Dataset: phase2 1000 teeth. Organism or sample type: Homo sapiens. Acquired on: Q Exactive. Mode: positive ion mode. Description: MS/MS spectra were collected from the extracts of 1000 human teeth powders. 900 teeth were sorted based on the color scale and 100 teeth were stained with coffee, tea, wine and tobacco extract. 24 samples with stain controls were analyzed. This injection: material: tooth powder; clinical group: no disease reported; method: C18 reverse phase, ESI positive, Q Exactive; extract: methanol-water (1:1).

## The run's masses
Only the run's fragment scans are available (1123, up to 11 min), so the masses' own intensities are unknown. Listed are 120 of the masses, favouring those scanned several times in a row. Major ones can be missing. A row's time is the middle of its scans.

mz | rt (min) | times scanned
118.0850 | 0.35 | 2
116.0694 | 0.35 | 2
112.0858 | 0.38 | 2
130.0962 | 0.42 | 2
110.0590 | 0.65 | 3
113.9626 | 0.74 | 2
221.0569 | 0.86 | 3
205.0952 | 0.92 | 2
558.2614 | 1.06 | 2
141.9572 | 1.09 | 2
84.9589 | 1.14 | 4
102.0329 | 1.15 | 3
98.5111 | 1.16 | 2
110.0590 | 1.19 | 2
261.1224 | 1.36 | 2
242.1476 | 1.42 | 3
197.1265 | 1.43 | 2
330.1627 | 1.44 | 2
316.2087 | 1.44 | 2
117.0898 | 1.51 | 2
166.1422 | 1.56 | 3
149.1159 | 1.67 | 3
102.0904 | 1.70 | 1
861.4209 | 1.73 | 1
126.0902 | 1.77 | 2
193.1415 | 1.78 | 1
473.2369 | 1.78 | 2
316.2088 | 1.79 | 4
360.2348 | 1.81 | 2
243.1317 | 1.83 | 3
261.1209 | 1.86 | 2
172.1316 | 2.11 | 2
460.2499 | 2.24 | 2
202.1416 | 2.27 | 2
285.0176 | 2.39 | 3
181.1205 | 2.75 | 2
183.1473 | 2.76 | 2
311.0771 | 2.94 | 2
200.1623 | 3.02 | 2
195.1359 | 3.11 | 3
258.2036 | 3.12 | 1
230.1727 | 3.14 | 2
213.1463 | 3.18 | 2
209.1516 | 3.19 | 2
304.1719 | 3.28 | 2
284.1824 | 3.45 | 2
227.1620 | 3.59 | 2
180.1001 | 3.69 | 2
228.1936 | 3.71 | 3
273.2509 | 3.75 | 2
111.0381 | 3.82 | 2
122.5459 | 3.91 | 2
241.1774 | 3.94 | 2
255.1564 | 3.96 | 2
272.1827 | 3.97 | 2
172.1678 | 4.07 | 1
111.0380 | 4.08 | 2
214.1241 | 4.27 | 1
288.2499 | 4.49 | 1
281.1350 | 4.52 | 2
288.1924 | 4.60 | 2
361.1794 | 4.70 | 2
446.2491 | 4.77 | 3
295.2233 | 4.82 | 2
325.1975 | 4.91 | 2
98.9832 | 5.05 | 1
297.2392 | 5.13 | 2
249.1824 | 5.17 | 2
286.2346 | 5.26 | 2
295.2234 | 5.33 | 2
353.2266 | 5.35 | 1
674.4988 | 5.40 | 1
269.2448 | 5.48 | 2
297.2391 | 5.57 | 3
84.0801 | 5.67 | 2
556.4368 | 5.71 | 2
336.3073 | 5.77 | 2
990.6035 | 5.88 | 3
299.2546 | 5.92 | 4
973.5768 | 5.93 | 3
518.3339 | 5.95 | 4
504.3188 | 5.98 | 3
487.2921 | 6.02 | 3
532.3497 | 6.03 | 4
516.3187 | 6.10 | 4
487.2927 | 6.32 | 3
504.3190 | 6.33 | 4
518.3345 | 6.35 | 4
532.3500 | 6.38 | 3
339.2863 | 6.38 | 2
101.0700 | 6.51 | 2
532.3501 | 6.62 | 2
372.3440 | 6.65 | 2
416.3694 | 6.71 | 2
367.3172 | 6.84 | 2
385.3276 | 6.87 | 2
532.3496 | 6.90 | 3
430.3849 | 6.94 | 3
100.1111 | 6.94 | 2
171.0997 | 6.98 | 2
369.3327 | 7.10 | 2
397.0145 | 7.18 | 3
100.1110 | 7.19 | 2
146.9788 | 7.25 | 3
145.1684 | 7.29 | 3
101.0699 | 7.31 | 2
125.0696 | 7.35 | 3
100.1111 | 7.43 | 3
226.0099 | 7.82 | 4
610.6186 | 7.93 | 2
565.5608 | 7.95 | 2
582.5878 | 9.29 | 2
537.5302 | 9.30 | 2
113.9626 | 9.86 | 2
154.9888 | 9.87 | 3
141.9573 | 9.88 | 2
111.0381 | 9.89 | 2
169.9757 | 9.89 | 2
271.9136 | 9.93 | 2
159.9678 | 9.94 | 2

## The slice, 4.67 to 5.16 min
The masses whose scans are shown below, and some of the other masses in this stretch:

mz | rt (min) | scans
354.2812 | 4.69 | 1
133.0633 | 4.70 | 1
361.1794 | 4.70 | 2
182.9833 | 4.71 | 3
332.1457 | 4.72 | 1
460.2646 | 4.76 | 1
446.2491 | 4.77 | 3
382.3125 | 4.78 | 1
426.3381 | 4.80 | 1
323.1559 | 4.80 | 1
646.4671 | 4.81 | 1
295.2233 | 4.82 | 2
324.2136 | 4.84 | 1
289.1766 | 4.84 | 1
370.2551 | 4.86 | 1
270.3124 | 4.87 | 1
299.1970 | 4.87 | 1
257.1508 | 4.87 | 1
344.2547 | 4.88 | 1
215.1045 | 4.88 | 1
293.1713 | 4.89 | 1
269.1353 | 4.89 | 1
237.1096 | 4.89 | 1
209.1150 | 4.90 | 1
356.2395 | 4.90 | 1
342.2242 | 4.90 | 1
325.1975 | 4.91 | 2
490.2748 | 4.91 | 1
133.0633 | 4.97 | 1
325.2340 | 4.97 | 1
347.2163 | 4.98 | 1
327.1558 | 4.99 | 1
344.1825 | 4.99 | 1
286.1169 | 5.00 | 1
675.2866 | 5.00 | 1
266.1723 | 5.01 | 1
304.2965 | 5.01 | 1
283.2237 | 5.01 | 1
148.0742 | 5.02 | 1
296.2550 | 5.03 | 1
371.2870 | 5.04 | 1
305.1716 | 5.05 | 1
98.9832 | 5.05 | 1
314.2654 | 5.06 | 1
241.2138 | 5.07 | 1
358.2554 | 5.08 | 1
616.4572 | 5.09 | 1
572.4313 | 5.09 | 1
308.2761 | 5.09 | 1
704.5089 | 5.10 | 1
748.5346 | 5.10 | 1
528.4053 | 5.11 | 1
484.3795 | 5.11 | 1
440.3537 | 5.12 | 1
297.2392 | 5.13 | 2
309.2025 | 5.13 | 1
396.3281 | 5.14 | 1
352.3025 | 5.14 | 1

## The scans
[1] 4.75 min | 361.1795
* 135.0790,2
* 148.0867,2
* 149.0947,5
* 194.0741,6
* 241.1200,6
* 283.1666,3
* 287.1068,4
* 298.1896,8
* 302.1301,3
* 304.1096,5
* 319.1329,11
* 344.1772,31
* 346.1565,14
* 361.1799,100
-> Precursor loses C3H6 to 319.1329. Ranked ion formulas (unconfirmed): C21H29O3S+ 0.88. Under C21H29O3S+: assigned product ions: 319.1329 C18H23O3S+, 287.1068 C17H19O2S+, 283.1666 C19H23O2+, 241.1200 C16H17O2+, 149.0947 C10H13O+, 135.0790 C9H11O+. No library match.

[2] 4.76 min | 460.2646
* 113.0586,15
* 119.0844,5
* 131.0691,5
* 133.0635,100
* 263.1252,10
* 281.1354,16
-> Ion formula probably C26H38NO6+. (p = 0.84).
Peaks:
- 113.0586 C6H9O2+
- 119.0844 C9H11+
- 131.0691 C6H11O3+
- 133.0635 C9H9O+
- 263.1252 C15H19O4+ (loss of C11H19NO2)
- 281.1354 C15H21O5+ (loss of C11H17NO)

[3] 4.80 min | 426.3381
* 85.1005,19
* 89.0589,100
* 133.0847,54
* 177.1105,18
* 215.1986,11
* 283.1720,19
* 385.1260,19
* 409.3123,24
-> [M+NH4]+ of C21H44O7; best candidate, uncertain: CCCCCCCCCOCCOCCOCCOCCOCCOCCO. (p = 0.66). Class: Organooxygen compounds.
Peaks:
- 85.1005 C6H13+
- 89.0589 C4H9O2+
- 133.0847 C6H13O3+
- 177.1105 C8H17O4+
- 215.1986 C13H27O2+
- 283.1720 C12H27O7+ (loss of C9H21N)
- 409.3123 C21H45O7+ (loss of NH3)
Ranked candidates for C21H44O7 [M+NH4]+:
- CCCCCCCCCOCCOCCOCCOCCOCCOCCO (0.66)
- not listed (0.34)

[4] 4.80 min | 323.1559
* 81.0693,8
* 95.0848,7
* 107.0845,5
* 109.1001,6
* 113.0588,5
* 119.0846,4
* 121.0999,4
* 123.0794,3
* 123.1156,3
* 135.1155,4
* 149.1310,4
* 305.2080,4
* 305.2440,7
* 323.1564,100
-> Small ions: 135.1155 C10H15+, 123.1156 C9H15+, 123.0794 C8H11O+, 121.0999 C9H13+, 119.0846 C9H11+, 113.0588 C6H9O2+, 109.1001 C8H13+, 107.0845 C8H11+, 95.0848 C7H11+, 81.0693 C6H9+. Formula: undetermined. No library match.

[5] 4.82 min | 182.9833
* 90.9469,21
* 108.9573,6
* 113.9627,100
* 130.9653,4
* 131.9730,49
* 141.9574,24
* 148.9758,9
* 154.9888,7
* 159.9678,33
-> Reads as inorganic or metal-containing ion. (p = 0.80)

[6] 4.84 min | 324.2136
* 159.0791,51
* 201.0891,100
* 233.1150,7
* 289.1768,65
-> Likely formula C18H26O4 ([M+NH4]+, ion C18H30NO4+). (p = 0.89).
Peaks:
- 159.0791 C11H11O+
- 289.1768 C18H25O3+ (loss of H2O + NH3)

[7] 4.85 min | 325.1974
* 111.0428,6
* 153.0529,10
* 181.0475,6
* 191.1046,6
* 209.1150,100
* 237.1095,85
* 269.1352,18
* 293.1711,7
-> Likely formula C18H28O5 ([M+H]+, ion C18H29O5+). (p = 0.84).
Peaks:
- 111.0428 C6H7O2+
- 153.0529 C8H9O3+ (loss of C10H20O2)
- 181.0475 C9H9O4+ (loss of C9H20O)
- 191.1046 C12H15O2+ (loss of C6H14O3)
- 209.1150 C12H17O3+ (loss of C6H12O2)
- 237.1095 C13H17O4+ (loss of C5H12O)
- 269.1352 C14H21O5+ (loss of C4H8)
- 293.1711 C17H25O4+ (loss of CH4O)

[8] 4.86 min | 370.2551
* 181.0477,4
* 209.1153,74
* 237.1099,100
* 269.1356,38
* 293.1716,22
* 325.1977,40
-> Ion formula probably C20H36NO5+. (p = 0.58).
Peaks:
- 181.0477 C9H9O4+
- 209.1153 C12H17O3+ (loss of C8H19NO2)
- 269.1356 C14H21O5+ (loss of C6H15N)
- 293.1716 C17H25O4+
- 325.1977 C18H29O5+ (loss of C2H7N)

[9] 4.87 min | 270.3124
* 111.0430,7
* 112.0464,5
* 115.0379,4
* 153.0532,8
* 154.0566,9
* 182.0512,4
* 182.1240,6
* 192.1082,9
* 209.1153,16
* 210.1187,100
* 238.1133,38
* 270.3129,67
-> Ion formula probably C18H40N+. Possibly formed in the source. Much of the strong signal is not assigned to this ion.

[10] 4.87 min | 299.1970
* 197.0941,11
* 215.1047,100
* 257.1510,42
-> Likely formula C20H26O2 ([M+H]+, ion C20H27O2+). (p = 0.81).
Peaks:
- 197.0941 C14H13O+ (loss of C6H14O)
- 215.1047 C14H15O2+ (loss of C6H12)
- 257.1510 C17H21O2+ (loss of C3H6)
Ranked candidates for C20H26O2 [M+H]+:
- Cc1cc(O)c(C(C)C)cc1-c1cc(C(C)C)c(O)cc1C (0.27)
- Cc1cc(O)c(-c2c(O)cc(C)cc2C(C)C)c(C(C)C)c1 (0.06)
- Cc1cc(-c2cc(C)cc(C(C)C)c2O)c(O)c(C(C)C)c1 (0.06)
- Cc1cc(-c2cc(C)c(O)cc2C(C)C)c(C(C)C)cc1O (0.05)
- Cc1cc(-c2cc(C)c(O)c(C(C)C)c2)cc(C(C)C)c1O (0.04)
- not listed (0.52)

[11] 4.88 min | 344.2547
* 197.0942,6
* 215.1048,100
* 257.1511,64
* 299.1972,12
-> Ion formula probably C22H34NO2+. (p = 0.81).
Peaks:
- 215.1048 C14H15O2+ (loss of C8H19N)
- 257.1511 C17H21O2+ (loss of C5H13N)
- 299.1972 C20H27O2+ (loss of C2H7N)

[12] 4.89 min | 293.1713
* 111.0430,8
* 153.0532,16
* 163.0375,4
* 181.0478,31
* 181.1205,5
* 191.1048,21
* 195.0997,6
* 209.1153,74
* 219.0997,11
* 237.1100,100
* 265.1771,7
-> Likely formula C17H24O4 ([M+H]+, ion C17H25O4+). (p = 0.84).
Peaks:
- 111.0430 C6H7O2+ (loss of C11H18O2)
- 153.0532 C8H9O3+ (loss of C9H16O)
- 163.0375 C9H7O3+ (loss of C8H18O)
- 181.0478 C9H9O4+ (loss of C8H16)
- 181.1205 C11H17O2+ (loss of C6H8O2)
- 191.1048 C12H15O2+ (loss of C5H10O2)
- 195.0997 C11H15O3+ (loss of C6H10O)
- 209.1153 C12H17O3+ (loss of C5H8O)
- 219.0997 C13H15O3+ (loss of C4H10O)
- 237.1100 C13H17O4+ (loss of C4H8)
- 265.1771 C16H25O3+ (loss of CO)

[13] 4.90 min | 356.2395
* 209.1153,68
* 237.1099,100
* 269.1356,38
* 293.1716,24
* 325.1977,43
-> Likely formula C19H30O5 ([M+NH4]+, ion C19H34NO5+). A better scan would help confirm this. (p = 0.71).
Peaks:
- 209.1153 C12H17O3+ (loss of C7H17NO2)
- 269.1356 C14H21O5+ (loss of C5H13N)
- 293.1716 C17H25O4+
- 325.1977 C18H29O5+ (loss of CH5N)

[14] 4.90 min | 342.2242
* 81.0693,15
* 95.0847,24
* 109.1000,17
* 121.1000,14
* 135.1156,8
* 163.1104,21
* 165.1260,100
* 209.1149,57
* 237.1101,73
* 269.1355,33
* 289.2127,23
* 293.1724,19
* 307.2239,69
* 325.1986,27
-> Elutes with scan 7, and the two masses fit one molecule, C18H28O5, as [M+H]+ there and [M+NH4]+ here. So this ion is probably C18H32NO5+.
Peaks:
- 81.0693 C6H9+
- 95.0847 C7H11+
- 109.1000 C8H13+
- 121.1000 C9H13+
- 135.1156 C10H15+
- 163.1104 C11H15O+ (loss of C7H17NO4)
- 165.1260 C11H17O+ (loss of C7H15NO4)
- 209.1149 C12H17O3+ (loss of C6H15NO2)
- 269.1355 C14H21O5+ (loss of C4H11N)
- 293.1724 C17H25O4+
- 325.1986 C18H29O5+ (loss of NH3)

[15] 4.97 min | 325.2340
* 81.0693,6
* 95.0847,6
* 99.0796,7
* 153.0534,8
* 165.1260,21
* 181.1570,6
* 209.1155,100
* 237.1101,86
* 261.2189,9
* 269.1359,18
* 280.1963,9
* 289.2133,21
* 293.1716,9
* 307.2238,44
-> Likely formula C19H32O4 ([M+H]+, ion C19H33O4+). (p = 0.79).
Peaks:
- 81.0693 C6H9+
- 95.0847 C7H11+
- 99.0796 C6H11O+
- 153.0534 C8H9O3+ (loss of C11H24O)
- 165.1260 C11H17O+ (loss of C8H16O3)
- 181.1570 C12H21O+ (loss of C7H12O3)
- 209.1155 C12H17O3+ (loss of C7H16O)
- 261.2189 C18H29O+ (loss of CH2O2 + H2O)
- 289.2133 C19H29O2+ (loss of 2 H2O)
- 307.2238 C19H31O3+ (loss of H2O)

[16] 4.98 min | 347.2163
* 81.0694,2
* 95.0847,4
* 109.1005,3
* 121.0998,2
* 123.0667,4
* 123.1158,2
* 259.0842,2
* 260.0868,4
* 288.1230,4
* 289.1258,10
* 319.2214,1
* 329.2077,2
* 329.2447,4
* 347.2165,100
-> Comes out with scan 15, and the two masses fit one molecule, C19H32O4, as [M+H]+ there and [M+Na]+ here. That would make the ion C19H32NaO4+.

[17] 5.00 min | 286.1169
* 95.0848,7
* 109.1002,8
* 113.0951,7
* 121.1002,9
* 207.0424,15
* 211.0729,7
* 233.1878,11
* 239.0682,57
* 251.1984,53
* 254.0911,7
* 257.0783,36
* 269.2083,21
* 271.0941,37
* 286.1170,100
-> Precursor loses CH4O to 254.0911. Small ions: 121.1002 C9H13+, 113.0951 C7H13O+, 109.1002 C8H13+, 95.0848 C7H11+. Formula: undetermined. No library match.

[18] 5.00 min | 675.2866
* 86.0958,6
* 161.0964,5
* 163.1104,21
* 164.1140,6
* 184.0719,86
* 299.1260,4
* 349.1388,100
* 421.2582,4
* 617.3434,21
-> Small ions: 163.1104 C11H15O+, 86.0958 C5H12N+. Formula: undetermined. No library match.

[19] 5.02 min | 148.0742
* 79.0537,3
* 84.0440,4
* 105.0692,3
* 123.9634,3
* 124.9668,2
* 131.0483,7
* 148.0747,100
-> [M+H]+ of C9H9NO; best candidate, uncertain: Cinnamamide, NC(=O)C=Cc1ccccc1. (p = 0.52).
Peaks:
- 79.0537 C6H7+ (loss of C3H3NO)
- 84.0440 C4H6NO+ (loss of C5H4)
- 105.0692 C8H9+ (loss of HNCO)
- 131.0483 C9H7O+ (loss of NH3)
- 148.0747 C9H10NO+ precursor
Ranked candidates for C9H9NO [M+H]+:
- Cinnamamide, NC(=O)C=Cc1ccccc1 (0.52)
- 4-methyl-2H-1,2-benzoxazine, CC1=CNOc2ccccc21 (0.10)
- 4-ethenylbenzamide, C=Cc1ccc(C(N)=O)cc1 (0.04)
- not listed (0.34)

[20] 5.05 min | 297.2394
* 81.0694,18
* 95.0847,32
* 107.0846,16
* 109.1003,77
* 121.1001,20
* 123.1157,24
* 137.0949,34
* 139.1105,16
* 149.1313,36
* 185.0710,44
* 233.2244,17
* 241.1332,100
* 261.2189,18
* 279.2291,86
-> Ion formula C18H33O3+; adduct and structure open. (p = 1.00).
Peaks:
- 81.0694 C6H9+
- 95.0847 C7H11+
- 107.0846 C8H11+ (loss of C10H22O3)
- 109.1003 C8H13+ (loss of C10H20O3)
- 121.1001 C9H13+ (loss of C9H20O3)
- 123.1157 C9H15+ (loss of C9H18O3)
- 137.0949 C9H13O+ (loss of C9H20O2)
- 139.1105 C9H15O+ (loss of C9H18O2)
- 149.1313 C11H17+ (loss of C7H16O3)
- 233.2244 C17H29+ (loss of CH2O2 + H2O)
- 261.2189 C18H29O+ (loss of 2 H2O)
- 279.2291 C18H31O2+ (loss of H2O)

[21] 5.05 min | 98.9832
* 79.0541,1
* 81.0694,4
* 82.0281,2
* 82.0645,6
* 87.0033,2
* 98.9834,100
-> Ion formula probably H4O4P+. Possibly formed in the source.

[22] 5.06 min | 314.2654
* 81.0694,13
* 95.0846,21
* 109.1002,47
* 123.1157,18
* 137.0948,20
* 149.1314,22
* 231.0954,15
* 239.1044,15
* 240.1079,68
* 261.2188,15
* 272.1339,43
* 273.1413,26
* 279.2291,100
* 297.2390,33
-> Ion formula probably C18H36NO3+. (p = 0.71).
Peaks:
- 81.0694 C6H9+
- 95.0846 C7H11+
- 109.1002 C8H13+
- 123.1157 C9H15+ (loss of C9H21NO3)
- 137.0948 C9H13O+
- 149.1314 C11H17+
- 261.2188 C18H29O+ (loss of 2 H2O + NH3)
- 279.2291 C18H31O2+ (loss of H2O + NH3)
- 297.2390 C18H33O3+ (loss of NH3)

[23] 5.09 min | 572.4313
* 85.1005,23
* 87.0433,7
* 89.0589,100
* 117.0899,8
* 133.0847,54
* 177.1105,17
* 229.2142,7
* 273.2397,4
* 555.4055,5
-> [M+NH4]+ of C28H58O10; a weak lead is CCCCCCCCCCOCCOCCOCCOCCOCCOCCOCCOCCOCCO or something close to it. (p = 0.52). Class: Organooxygen compounds.
Peaks:
- 85.1005 C6H13+
- 87.0433 C4H7O2+
- 89.0589 C4H9O2+
- 117.0899 C6H13O2+
- 133.0847 C6H13O3+
- 177.1105 C8H17O4+
- 229.2142 C14H29O2+
- 273.2397 C16H33O3+
- 555.4055 C28H59O10+ (loss of NH3)

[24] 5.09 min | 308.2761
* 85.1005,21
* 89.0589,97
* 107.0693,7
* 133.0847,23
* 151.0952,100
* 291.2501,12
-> [M+NH4]+ of C16H34O4; a weak lead is 2-[2-(2-decoxyethoxy)ethoxy]ethanol, CCCCCCCCCCOCCOCCOCCO or something close to it. (p = 0.56). Class: Organooxygen compounds.
Peaks:
- 85.1005 C6H13+
- 107.0693 C4H11O3+
- 151.0952 C6H15O4+ (loss of C10H23N)
- 291.2501 C16H35O4+ (loss of NH3)

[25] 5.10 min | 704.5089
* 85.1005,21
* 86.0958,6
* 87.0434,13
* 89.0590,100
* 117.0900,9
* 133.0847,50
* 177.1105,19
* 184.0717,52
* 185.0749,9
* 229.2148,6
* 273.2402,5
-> Small ions: 133.0847 C6H13O3+, 117.0900 C6H13O2+, 89.0590 C4H9O2+, 87.0434 C4H7O2+, 86.0958 C5H12N+, 85.1005 C6H13+. Possible markers: 133.0847 (polyethylene glycol unit), 89.0590 (polyethylene glycol unit). Formula: undetermined. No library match.

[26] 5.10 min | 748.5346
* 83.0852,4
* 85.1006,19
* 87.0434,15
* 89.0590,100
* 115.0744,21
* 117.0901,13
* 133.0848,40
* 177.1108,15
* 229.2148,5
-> [M+NH4]+ of C36H74O14; a weak lead is CCCCCCCCCCOCCOCCOCCOCCOCCOCCOCCOCCOCCOCCOCCOCCOCCO or something close to it. (p = 0.58). Class: Organooxygen compounds.
Peaks:
- 83.0852 C6H11+
- 85.1006 C6H13+
- 87.0434 C4H7O2+
- 89.0590 C4H9O2+
- 115.0744 C6H11O2+
- 117.0901 C6H13O2+
- 133.0848 C6H13O3+
- 177.1108 C8H17O4+
- 229.2148 C14H29O2+

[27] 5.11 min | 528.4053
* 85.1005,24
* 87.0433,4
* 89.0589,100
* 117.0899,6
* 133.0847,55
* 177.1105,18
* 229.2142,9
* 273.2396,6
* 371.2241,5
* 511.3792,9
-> [M+NH4]+ of C26H54O9; a weak lead is CCCCCCCCCCOCCOCCOCCOCCOCCOCCOCCOCCO or something close to it. (p = 0.70). Class: Organooxygen compounds.
Peaks:
- 85.1005 C6H13+
- 87.0433 C4H7O2+
- 89.0589 C4H9O2+
- 117.0899 C6H13O2+
- 133.0847 C6H13O3+
- 177.1105 C8H17O4+
- 229.2142 C14H29O2+
- 273.2396 C16H33O3+
- 371.2241 C16H35O9+ (loss of C10H23N)
- 511.3792 C26H55O9+ (loss of NH3)

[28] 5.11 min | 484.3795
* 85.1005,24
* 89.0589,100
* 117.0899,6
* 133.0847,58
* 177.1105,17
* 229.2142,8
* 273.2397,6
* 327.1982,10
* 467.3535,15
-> [M+NH4]+ of C24H50O8; a weak lead is CCCCCCCCCCOCCOCCOCCOCCOCCOCCOCCO or something close to it. (p = 0.66). Class: Organooxygen compounds.
Peaks:
- 85.1005 C6H13+
- 89.0589 C4H9O2+
- 117.0899 C6H13O2+
- 133.0847 C6H13O3+
- 177.1105 C8H17O4+
- 229.2142 C14H29O2+
- 327.1982 C14H31O8+ (loss of C10H23N)
- 467.3535 C24H51O8+ (loss of NH3)

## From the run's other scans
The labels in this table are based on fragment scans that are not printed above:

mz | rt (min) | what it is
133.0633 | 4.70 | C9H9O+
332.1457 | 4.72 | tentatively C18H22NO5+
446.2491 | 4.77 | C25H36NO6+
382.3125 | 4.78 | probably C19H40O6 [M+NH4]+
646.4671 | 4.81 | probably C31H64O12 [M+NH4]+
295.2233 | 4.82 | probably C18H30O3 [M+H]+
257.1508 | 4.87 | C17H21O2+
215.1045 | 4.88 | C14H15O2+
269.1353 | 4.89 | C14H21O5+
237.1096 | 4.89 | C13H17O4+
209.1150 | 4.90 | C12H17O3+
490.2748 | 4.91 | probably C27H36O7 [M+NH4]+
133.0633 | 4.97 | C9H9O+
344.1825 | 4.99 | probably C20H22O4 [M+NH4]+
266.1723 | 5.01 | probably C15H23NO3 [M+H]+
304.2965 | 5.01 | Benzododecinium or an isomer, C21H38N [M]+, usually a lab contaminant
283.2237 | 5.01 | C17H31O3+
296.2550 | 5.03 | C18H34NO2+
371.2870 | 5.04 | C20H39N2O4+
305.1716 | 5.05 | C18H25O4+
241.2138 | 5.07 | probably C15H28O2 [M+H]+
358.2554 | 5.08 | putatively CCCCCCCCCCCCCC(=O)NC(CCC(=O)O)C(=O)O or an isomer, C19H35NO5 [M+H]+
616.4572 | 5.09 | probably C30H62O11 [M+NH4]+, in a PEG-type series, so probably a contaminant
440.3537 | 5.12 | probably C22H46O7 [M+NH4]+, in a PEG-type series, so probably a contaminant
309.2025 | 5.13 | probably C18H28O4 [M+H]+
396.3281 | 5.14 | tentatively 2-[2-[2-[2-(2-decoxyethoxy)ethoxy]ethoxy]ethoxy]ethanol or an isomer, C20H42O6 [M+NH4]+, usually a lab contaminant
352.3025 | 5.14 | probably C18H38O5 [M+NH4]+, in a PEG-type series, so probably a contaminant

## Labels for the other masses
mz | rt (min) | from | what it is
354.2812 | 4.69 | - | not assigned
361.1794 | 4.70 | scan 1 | not assigned
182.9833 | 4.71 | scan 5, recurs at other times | probably an inorganic or metal-containing ion (perhaps background, or a peak's tail)
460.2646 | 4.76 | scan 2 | tentatively C26H38NO6+
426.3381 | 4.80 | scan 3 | tentatively CCCCCCCCCOCCOCCOCCOCCOCCOCCO, C21H44O7 [M+NH4]+, usually a lab contaminant
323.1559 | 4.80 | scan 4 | not assigned
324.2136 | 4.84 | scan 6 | probably C18H26O4 [M+NH4]+
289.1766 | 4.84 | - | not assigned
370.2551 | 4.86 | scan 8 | tentatively C20H36NO5+
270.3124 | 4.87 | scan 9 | tentatively C18H40N+ (the spectrum may be mixed)
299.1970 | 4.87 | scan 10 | probably C20H26O2 [M+H]+
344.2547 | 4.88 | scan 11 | tentatively C22H34NO2+
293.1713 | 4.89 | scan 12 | probably C17H24O4 [M+H]+
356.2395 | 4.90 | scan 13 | probably C19H30O5 [M+NH4]+
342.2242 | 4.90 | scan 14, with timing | probably [M+NH4]+ of the molecule that gives 325.1975 (C18H28O5)
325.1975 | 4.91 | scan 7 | probably C18H28O5 [M+H]+
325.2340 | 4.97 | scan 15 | probably C19H32O4 [M+H]+
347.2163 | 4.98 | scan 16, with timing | probably [M+Na]+ of the molecule that gives 325.2340 (C19H32O4)
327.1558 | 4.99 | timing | probably [M+H]+ of the molecule that gives 344.1825 (C20H22O4)
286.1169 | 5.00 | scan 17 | not assigned
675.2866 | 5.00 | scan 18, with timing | probably [2M+Na]+ of the molecule that gives 344.1825 (C20H22O4)
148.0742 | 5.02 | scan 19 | tentatively Cinnamamide, C9H9NO [M+H]+
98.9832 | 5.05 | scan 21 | tentatively H4O4P+
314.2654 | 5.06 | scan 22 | tentatively C18H36NO3+
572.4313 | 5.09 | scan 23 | tentatively CCCCCCCCCCOCCOCCOCCOCCOCCOCCOCCOCCOCCO or an isomer, C28H58O10 [M+NH4]+, usually a lab contaminant
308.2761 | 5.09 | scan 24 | tentatively 2-[2-(2-decoxyethoxy)ethoxy]ethanol or an isomer, C16H34O4 [M+NH4]+, usually a lab contaminant
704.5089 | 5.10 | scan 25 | not assigned
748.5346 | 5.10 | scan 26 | tentatively CCCCCCCCCCOCCOCCOCCOCCOCCOCCOCCOCCOCCOCCOCCOCCOCCO or an isomer, C36H74O14 [M+NH4]+, usually a lab contaminant
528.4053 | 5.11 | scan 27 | tentatively CCCCCCCCCCOCCOCCOCCOCCOCCOCCOCCOCCO or an isomer, C26H54O9 [M+NH4]+, usually a lab contaminant
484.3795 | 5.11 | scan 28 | tentatively CCCCCCCCCCOCCOCCOCCOCCOCCOCCOCCO or an isomer, C24H50O8 [M+NH4]+, usually a lab contaminant
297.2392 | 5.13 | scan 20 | C18H33O3+

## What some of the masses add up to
- At 4.91 min, 2 masses probably come from one molecule, C18H28O5: 325.1975 [M+H]+ and 342.2242 [M+NH4]+.
- At 4.97 min, 2 masses probably come from one molecule, C19H32O4: 325.2340 [M+H]+ and 347.2163 [M+Na]+.
- At 4.99 min, 3 masses probably come from one molecule, C20H22O4: 344.1825 [M+NH4]+, 327.1558 [M+H]+ and 675.2866 [2M+Na]+.